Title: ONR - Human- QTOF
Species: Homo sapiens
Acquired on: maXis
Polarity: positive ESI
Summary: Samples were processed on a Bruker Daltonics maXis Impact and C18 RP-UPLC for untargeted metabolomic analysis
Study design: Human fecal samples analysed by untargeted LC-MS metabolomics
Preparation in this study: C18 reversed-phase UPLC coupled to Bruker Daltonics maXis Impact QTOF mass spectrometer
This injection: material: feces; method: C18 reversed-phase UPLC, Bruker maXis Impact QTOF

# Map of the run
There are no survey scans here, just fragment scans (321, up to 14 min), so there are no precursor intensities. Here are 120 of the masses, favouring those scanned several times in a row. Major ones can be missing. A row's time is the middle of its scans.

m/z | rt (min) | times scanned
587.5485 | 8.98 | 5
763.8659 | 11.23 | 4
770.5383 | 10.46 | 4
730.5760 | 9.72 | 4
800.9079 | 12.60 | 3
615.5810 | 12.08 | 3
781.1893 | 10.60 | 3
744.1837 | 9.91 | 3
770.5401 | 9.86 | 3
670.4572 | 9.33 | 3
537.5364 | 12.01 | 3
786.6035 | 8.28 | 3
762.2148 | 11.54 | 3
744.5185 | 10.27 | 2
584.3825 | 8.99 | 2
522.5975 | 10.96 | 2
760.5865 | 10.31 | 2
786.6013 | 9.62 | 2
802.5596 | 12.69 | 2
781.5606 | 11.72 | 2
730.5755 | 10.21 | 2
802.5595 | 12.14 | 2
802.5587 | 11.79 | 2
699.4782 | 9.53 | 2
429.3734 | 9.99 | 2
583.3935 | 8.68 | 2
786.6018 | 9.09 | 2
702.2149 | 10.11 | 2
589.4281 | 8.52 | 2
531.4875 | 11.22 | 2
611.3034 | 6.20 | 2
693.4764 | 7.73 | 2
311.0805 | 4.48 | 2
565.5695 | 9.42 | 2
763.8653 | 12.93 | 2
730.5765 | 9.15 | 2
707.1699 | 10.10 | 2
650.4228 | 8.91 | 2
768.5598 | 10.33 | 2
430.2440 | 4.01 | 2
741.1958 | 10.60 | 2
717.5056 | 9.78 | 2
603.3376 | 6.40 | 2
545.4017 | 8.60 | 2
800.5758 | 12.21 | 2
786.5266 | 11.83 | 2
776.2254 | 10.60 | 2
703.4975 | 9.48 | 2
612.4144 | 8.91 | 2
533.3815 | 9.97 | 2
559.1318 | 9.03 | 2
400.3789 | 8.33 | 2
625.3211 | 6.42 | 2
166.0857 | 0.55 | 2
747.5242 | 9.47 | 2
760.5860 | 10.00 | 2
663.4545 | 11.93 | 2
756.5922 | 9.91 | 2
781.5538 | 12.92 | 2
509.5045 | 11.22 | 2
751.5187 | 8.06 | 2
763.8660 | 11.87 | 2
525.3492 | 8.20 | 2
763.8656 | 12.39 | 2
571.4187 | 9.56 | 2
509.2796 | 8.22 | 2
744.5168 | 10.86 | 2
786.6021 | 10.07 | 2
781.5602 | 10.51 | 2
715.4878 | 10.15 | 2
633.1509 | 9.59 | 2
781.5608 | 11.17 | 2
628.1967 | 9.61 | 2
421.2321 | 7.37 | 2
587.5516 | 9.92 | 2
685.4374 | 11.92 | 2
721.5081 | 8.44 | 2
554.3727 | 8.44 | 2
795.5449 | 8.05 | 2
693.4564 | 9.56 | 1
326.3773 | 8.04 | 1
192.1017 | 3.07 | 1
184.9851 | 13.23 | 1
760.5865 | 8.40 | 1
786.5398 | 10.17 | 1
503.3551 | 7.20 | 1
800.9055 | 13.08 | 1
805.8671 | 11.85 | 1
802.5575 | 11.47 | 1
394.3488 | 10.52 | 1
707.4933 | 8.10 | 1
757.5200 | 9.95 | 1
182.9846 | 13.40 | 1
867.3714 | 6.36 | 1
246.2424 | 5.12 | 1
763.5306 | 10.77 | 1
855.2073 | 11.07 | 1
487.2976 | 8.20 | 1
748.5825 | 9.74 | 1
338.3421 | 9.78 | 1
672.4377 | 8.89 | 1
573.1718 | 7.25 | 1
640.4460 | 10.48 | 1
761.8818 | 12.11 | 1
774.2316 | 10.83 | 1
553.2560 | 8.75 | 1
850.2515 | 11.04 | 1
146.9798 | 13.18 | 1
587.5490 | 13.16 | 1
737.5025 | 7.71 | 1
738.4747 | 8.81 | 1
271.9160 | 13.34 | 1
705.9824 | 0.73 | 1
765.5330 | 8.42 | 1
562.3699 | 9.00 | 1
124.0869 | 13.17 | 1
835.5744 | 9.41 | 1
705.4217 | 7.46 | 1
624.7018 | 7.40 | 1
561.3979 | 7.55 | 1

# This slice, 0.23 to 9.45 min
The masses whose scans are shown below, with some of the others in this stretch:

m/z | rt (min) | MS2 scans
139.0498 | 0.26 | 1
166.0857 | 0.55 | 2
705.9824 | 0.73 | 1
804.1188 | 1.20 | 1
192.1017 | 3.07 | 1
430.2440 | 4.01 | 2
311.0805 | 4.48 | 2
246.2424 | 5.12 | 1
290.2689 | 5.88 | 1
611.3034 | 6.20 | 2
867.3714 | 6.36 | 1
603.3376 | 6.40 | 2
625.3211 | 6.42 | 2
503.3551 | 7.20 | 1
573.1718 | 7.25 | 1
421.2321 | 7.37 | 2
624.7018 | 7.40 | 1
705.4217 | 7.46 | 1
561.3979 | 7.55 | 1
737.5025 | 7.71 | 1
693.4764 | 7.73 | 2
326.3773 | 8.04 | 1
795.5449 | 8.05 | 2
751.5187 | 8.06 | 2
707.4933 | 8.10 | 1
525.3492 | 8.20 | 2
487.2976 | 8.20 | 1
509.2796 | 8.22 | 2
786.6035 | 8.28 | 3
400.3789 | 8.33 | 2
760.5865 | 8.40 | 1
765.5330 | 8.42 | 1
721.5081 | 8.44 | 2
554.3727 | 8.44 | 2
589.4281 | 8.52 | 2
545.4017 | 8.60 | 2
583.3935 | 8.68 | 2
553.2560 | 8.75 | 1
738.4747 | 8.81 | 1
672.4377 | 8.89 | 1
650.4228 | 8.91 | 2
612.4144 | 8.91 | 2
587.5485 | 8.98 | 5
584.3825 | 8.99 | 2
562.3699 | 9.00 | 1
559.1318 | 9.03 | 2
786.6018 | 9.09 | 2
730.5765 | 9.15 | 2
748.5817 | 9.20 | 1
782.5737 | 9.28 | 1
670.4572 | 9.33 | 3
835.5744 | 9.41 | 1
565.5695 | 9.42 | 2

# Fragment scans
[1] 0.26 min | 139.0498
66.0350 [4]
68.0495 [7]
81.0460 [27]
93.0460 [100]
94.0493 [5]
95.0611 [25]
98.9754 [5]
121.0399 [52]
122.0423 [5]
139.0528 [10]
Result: [M+H]+, C6H6N2O2, C(=O)(O)C=Cc1cnc[nH]1, Urocanic acid [level 2]. Class: Organoheterocyclic compounds / Azoles.
Annotated peaks:
121.0399 C6H5N2O+ (H2O lost)
95.0611 C5H7N2+ (CO2 lost)
93.0460 C5H5N2+ (CH2O2 lost)
68.0495 C4H6N+ (C2HNO2 lost)
66.0350 C4H4N+ (C2H3NO2 lost)

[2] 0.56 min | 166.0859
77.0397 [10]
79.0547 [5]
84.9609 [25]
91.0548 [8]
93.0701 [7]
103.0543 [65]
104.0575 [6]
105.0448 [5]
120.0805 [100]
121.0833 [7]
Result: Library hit: Phenylalanine; C9H11NO2; [M+H]+; NC(Cc1ccccc1)C(=O)O. Belongs to Carboxylic acids and derivatives.
Annotated peaks:
120.0805 C8H10N+ phenylalanine immonium
103.0543 C8H7+ (CH5NO2 lost)
93.0701 C7H9+ (C2H3NO2 lost)
91.0548 C7H7+ benzyl/tropylium
79.0547 C6H7+ (C3H5NO2 lost)

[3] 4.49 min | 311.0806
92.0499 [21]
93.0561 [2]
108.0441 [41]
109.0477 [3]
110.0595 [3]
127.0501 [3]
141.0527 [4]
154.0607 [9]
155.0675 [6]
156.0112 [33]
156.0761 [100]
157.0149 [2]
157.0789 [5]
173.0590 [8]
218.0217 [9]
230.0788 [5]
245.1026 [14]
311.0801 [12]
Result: Likely Sulfadimethoxine, COc1cc(NS(=O)(=O)c2ccc(N)cc2)nc(OC)n1 (C12H14N4O4S, [M+H]+). Class: Benzene and substituted derivatives.
Annotated peaks:
311.0801 C12H15N4O4S+ precursor
245.1026 C12H13N4O2+ (H2O2S lost)
218.0217 C6H8N3O4S+ (C6H7N lost)
156.0761 C6H10N3O2+ (C6H5NO2S lost)
156.0112 C6H6NO2S+ (C6H9N3O2 lost)
154.0607 C6H8N3O2+ (C6H7NO2S lost)
108.0441 C6H6NO+
92.0499 C6H6N+
Structure candidates for C12H14N4O4S [M+H]+, most likely first:
Sulfadimethoxine, COc1cc(NS(=O)(=O)c2ccc(N)cc2)nc(OC)n1: 0.79
sulphamoprine, COc1cc(OC)nc(NS(=O)(=O)c2ccc(N)cc2)n1: 0.09
Sulfadoxine, COc1ncnc(NS(=O)(=O)c2ccc(N)cc2)c1OC: 0.05
not listed: 0.07

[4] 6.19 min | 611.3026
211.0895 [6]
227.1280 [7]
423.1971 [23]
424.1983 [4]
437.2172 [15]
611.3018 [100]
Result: Tentative composition C29H48NaO12+.
Annotated peaks:
611.3018 C29H48NaO12+ precursor
423.1971 C20H32NaO8+ (C9H16O4 lost)
227.1280 C12H19O4+

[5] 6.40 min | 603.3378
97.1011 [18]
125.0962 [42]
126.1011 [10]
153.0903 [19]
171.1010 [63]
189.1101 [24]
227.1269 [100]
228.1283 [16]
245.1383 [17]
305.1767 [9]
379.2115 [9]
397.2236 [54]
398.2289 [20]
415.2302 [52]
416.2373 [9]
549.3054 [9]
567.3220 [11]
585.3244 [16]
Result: Tentative composition C30H51O12+.
Annotated peaks:
585.3244 C30H49O11+ (H2O lost)
549.3054 C30H45O9+ (3 H2O lost)
415.2302 C21H35O8+ (C9H16O4 lost)
397.2236 C21H33O7+
379.2115 C21H31O6+
305.1767 C18H25O4+
245.1383 C12H21O5+
227.1269 C12H19O4+
171.1010 C9H15O3+
153.0903 C9H13O2+
125.0962 C8H13O+
97.1011 C7H13+

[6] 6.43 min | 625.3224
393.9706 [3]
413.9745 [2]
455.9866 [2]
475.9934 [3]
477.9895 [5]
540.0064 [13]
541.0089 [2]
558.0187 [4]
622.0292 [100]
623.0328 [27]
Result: Tentative composition C30H50NaO12+. This scan alone may not settle the call. Some main peaks are unassigned, so the spectrum may be mixed.

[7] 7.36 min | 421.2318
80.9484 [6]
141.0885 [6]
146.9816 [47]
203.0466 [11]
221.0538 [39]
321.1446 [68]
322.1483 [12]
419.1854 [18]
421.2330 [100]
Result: C18H39NaO7P+; most likely C18H39O7P as [M+Na]+. No structure assigned. Class: Organic phosphoric acids and derivatives.
Annotated peaks:
421.2330 C18H39NaO7P+ precursor
321.1446 C12H27NaO6P+ (C6H12O lost)
221.0538 C6H15NaO5P+
146.9816 C2H5NaO4P+
141.0885 C6H14NaO2+
Structure candidates for C18H39O7P [M+Na]+, most likely first:
Tri(butoxyethyl)phosphate, CCCCOCCOP(=O)(OCCOCCCC)OCCOCCCC: 0.17
not listed: 0.83

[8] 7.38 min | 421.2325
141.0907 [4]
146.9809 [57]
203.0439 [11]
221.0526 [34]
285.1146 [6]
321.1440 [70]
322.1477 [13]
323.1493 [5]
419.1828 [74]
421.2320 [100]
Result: C18H39NaO7P+; most likely C18H39O7P as [M+Na]+. No structure assigned. Class: Organic phosphoric acids and derivatives.
Annotated peaks:
421.2320 C18H39NaO7P+ precursor
321.1440 C12H27NaO6P+ (C6H12O lost)
203.0439 C6H13NaO4P+
146.9809 C2H5NaO4P+
141.0907 C8H13O2+
Structure candidates for C18H39O7P [M+Na]+, most likely first:
Tri(butoxyethyl)phosphate, CCCCOCCOP(=O)(OCCOCCCC)OCCOCCCC: 0.16
not listed: 0.84

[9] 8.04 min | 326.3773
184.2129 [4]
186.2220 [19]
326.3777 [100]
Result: [M]+ of C22H48N; probably Didecyl-dimethylammonium, CCCCCCCCCC[N+](C)(C)CCCCCCCCCC or a near isomer. Class: Organonitrogen compounds. This scan alone may not settle the call.
Annotated peaks:
326.3777 C22H48N+ precursor
186.2220 C12H28N+ (C10H20 lost)

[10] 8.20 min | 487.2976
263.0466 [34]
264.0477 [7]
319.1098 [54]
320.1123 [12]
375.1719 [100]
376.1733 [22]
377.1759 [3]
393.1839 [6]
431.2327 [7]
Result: [M+H]+ of C29H43O4P; best candidate, uncertain: CC(C)(C)c1cc2c(c(C(C)(C)C)c1)OP(=O)(O)Oc1c(cc(C(C)(C)C)cc1C(C)(C)C)C2. Class: Organic phosphoric acids and derivatives.
Annotated peaks:
431.2327 C25H36O4P+ (C4H8 lost)
375.1719 C21H28O4P+ (C8H16 lost)
319.1098 C17H20O4P+ (C12H24 lost)
263.0466 C13H12O4P+
Structure candidates for C29H43O4P [M+H]+, most likely first:
CC(C)(C)c1cc2c(c(C(C)(C)C)c1)OP(=O)(O)Oc1c(cc(C(C)(C)C)cc1C(C)(C)C)C2: 0.53
CC(C)(C)c1ccc2c(C(C)(C)C)c1Cc1c(C(C)(C)C)ccc(c1C(C)(C)C)OP(=O)(O)O2: 0.04
COP1(=O)Oc2c(cc(C(C)(C)C)cc2C(C)(C)C)-c2cc(C(C)(C)C)cc(C(C)(C)C)c2O1: 0.04
CC(C)(C)c1cc2c(c(C(C)(C)C)c1)Cc1c(cc(C(C)(C)C)cc1C(C)(C)C)OP(=O)(O)O2: 0.04
not listed: 0.35

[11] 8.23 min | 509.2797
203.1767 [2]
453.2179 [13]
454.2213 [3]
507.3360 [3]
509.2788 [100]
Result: Elutes with scan 10, and the two masses fit one molecule, C29H43O4P, as [M+H]+ there and [M+Na]+ here. The ion is then C29H43NaO4P+.
Annotated peaks:
509.2788 C29H43NaO4P+ precursor
453.2179 C25H35NaO4P+ (C4H8 lost)

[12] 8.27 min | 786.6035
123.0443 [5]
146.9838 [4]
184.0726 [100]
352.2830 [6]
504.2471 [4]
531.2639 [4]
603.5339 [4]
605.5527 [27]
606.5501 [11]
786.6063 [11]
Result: Composition C44H85NO8P+; not identified further. Class: Glycerophospholipids.
Annotated peaks:
786.6063 C44H85NO8P+ precursor
605.5527 C39H73O4+ (C5H12NO4P lost)
352.2830 C21H38NO3+
184.0726 C5H15NO4P+
123.0443 C7H7O2+

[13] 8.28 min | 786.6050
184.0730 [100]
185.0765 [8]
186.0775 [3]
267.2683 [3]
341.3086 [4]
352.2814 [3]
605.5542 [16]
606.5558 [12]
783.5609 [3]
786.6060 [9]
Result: Level 3: PC 36:2 | C44H84NO8P | [M+H]+.
Annotated peaks:
786.6060 C44H85NO8P+ precursor
606.5558 C35H77NO4P+ (C9H8O4 lost)
184.0730 C5H15NO4P+

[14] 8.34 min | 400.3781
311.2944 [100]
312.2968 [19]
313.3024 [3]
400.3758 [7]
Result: Tentatively 2-hydroxyethyl-dimethyl-(2-octadecanoyloxyethyl)azanium, CCCCCCCCCCCCCCCCCC(=O)OCC[N+](C)(C)CCO or a related isomer (C24H50NO3, [M]+).
Annotated peaks:
400.3758 C24H50NO3+ precursor
311.2944 C20H39O2+ (C4H11NO lost)

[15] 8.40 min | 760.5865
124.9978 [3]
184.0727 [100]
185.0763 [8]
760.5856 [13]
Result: C42H83NO8P+; most likely C42H82NO8P as [M+H]+. No structure assigned. Class: Glycerophospholipids.
Annotated peaks:
760.5856 C42H83NO8P+ precursor
184.0727 C5H15NO4P+

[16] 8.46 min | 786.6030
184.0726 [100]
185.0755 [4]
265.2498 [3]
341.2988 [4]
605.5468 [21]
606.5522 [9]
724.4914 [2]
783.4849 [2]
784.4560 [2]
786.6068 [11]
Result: Lipid: PC 36:2 (C44H84NO8P, [M+H]+).
Annotated peaks:
786.6068 C44H85NO8P+ precursor
184.0726 C5H15NO4P+

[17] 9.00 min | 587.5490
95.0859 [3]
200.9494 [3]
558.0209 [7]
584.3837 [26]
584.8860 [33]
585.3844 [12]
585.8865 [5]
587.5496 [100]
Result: Tentative composition C36H72N2NaO2+. Another ion of the same compound would help confirm this.

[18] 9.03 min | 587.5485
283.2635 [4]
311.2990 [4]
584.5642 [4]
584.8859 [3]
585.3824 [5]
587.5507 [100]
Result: Tentative composition C36H72N2NaO2+. Another ion of the same compound would help confirm this.

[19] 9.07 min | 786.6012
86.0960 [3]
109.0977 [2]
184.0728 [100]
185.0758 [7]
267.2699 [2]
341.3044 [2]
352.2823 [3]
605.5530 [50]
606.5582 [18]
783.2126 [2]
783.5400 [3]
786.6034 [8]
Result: Level 3: PC 36:2 | C44H84NO8P | [M+H]+.
Annotated peaks:
786.6034 C44H85NO8P+ precursor
605.5530 C39H73O4+ (C5H12NO4P lost)
184.0728 C5H15NO4P+

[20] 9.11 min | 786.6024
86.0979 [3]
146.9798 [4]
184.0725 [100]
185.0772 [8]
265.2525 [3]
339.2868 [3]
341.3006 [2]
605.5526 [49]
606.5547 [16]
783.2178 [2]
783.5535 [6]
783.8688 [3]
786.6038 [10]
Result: Composition C44H85NO8P+; not identified further. Class: Glycerophospholipids.
Annotated peaks:
786.6038 C44H85NO8P+ precursor
605.5526 C39H73O4+ (C5H12NO4P lost)
184.0725 C5H15NO4P+

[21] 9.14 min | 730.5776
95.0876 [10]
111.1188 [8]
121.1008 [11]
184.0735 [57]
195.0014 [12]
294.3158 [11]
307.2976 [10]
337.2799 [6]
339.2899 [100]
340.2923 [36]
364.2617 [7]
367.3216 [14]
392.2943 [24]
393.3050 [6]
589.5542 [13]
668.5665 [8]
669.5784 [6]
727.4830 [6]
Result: Composition C41H81NO7P+; not identified further. Class: Glycerophospholipids.
Annotated peaks:
589.5542 C39H73O3+ (C2H8NO4P lost)
367.3216 C23H43O3+
339.2899 C21H39O3+
307.2976 C21H39O+
294.3158 C20H40N+
184.0735 C5H15NO4P+
121.1008 C9H13+

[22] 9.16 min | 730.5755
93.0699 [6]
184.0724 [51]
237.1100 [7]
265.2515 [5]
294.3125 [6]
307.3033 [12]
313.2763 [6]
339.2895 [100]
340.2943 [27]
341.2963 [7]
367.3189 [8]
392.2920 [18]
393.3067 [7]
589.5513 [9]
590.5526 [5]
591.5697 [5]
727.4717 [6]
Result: Composition C41H81NO7P+; not identified further. Class: Glycerophospholipids.
Annotated peaks:
591.5697 C39H75O3+ (C2H6NO4P lost)
590.5526 C38H72NO3+ (C3H9O4P lost)
367.3189 C23H43O3+
339.2895 C21H39O3+
265.2515 C18H33O+
184.0724 C5H15NO4P+
93.0699 C7H9+

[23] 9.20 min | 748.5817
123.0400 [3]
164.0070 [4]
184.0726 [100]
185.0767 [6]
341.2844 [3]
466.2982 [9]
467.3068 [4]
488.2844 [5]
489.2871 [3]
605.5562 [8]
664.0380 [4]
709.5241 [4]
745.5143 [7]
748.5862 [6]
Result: Lipid: PC 33:0 (C41H82NO8P, [M+H]+). Only the total of carbons and double bonds is known.
Annotated peaks:
748.5862 C41H83NO8P+ precursor
184.0726 C5H15NO4P+

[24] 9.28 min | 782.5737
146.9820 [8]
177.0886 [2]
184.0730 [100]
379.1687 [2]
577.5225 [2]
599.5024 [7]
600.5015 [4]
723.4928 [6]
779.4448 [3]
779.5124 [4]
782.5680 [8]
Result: Composition C42H82NNaO8P+; not identified further. Class: Glycerophospholipids.
Annotated peaks:
782.5680 C42H82NNaO8P+ precursor
723.4928 C39H73NaO8P+ (C3H9N lost)
146.9820 C2H5NaO4P+

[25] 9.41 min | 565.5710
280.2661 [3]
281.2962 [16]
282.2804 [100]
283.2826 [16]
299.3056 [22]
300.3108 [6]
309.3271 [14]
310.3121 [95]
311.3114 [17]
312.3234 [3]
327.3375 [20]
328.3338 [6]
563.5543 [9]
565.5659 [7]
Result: [M+H]+ of C36H72N2O2; probably N-[2-(hexadecanoylamino)ethyl]octadecanamide, CCCCCCCCCCCCCCCCCC(=O)NCCNC(=O)CCCCCCCCCCCCCCC or a near isomer. Class: Fatty Acyls.
Annotated peaks:
565.5659 C36H73N2O2+ precursor
327.3375 C20H43N2O+
310.3121 C20H40NO+
309.3271 C20H41N2+
299.3056 C18H39N2O+
282.2804 C18H36NO+
281.2962 C18H37N2+

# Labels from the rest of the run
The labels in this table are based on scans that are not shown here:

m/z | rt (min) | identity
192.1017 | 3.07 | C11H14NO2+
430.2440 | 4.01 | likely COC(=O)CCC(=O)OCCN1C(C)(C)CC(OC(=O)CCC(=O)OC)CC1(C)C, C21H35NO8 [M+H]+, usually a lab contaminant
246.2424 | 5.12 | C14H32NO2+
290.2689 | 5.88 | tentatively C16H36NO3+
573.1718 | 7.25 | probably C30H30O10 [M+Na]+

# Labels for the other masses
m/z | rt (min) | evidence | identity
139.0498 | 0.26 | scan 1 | putatively Urocanic acid, C6H6N2O2 [M+H]+
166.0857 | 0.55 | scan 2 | putatively Phenylalanine, C9H11NO2 [M+H]+
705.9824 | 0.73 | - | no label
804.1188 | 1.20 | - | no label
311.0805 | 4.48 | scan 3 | likely Sulfadimethoxine, C12H14N4O4S [M+H]+, often an added standard
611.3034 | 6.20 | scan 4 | tentatively C29H48NaO12+
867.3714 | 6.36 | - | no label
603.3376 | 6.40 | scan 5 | tentatively C30H51O12+
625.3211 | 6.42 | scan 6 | tentatively C30H50NaO12+ (the spectrum may be mixed)
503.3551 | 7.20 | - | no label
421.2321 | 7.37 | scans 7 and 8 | probably C18H39O7P [M+Na]+
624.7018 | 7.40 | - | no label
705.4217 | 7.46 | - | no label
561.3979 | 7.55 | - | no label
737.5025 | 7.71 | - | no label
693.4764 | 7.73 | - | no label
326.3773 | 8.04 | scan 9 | likely Didecyl-dimethylammonium or an isomer, C22H48N [M]+, usually a lab contaminant
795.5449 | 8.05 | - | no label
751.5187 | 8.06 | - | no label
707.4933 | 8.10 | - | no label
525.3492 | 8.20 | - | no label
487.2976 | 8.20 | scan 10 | tentatively CC(C)(C)c1cc2c(c(C(C)(C)C)c1)OP(=O)(O)Oc1c(cc(C(C)(C)C)cc1C(C)(C)C)C2, C29H43O4P [M+H]+, usually a lab contaminant
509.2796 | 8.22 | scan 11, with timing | probably [M+Na]+ of the molecule that gives 487.2976 (C29H43O4P), usually a lab contaminant
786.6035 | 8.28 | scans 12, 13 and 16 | PC 36:2, C44H84NO8P [M+H]+
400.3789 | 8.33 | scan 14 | tentatively 2-hydroxyethyl-dimethyl-(2-octadecanoyloxyethyl)azanium or an isomer, C24H50NO3 [M]+, usually a lab contaminant
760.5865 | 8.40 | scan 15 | probably C42H82NO8P [M+H]+
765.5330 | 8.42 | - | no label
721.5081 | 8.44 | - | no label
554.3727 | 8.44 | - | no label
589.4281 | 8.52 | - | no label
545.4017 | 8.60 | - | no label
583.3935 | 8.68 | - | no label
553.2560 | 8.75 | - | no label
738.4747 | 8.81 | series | probably an ethoxylated polymer, one of a series 44.026 Da apart in neutral mass
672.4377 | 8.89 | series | probably an ethoxylated polymer, one of a series 44.026 Da apart in neutral mass
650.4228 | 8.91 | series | probably an ethoxylated polymer, one of a series 44.026 Da apart in neutral mass
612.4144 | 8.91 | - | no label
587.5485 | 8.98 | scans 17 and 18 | tentatively C36H72N2NaO2+
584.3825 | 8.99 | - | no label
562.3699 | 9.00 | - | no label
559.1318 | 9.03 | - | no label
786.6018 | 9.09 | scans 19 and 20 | PC 36:2, C44H84NO8P [M+H]+
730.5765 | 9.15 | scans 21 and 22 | C41H81NO7P+
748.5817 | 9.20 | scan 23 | PC 33:0, C41H82NO8P [M+H]+
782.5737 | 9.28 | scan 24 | C42H82NNaO8P+
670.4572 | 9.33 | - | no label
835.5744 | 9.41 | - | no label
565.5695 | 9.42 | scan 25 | likely N-[2-(hexadecanoylamino)ethyl]octadecanamide or an isomer, C36H72N2O2 [M+H]+, usually a lab contaminant

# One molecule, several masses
- At 8.20 min, 2 masses probably come from one molecule, tentatively CC(C)(C)c1cc2c(c(C(C)(C)C)c1)OP(=O)(O)Oc1c(cc(C(C)(C)C)cc1C(C)(C)C)C2 (C29H43O4P), usually a lab contaminant: 487.2976 [M+H]+ and 509.2796 [M+Na]+.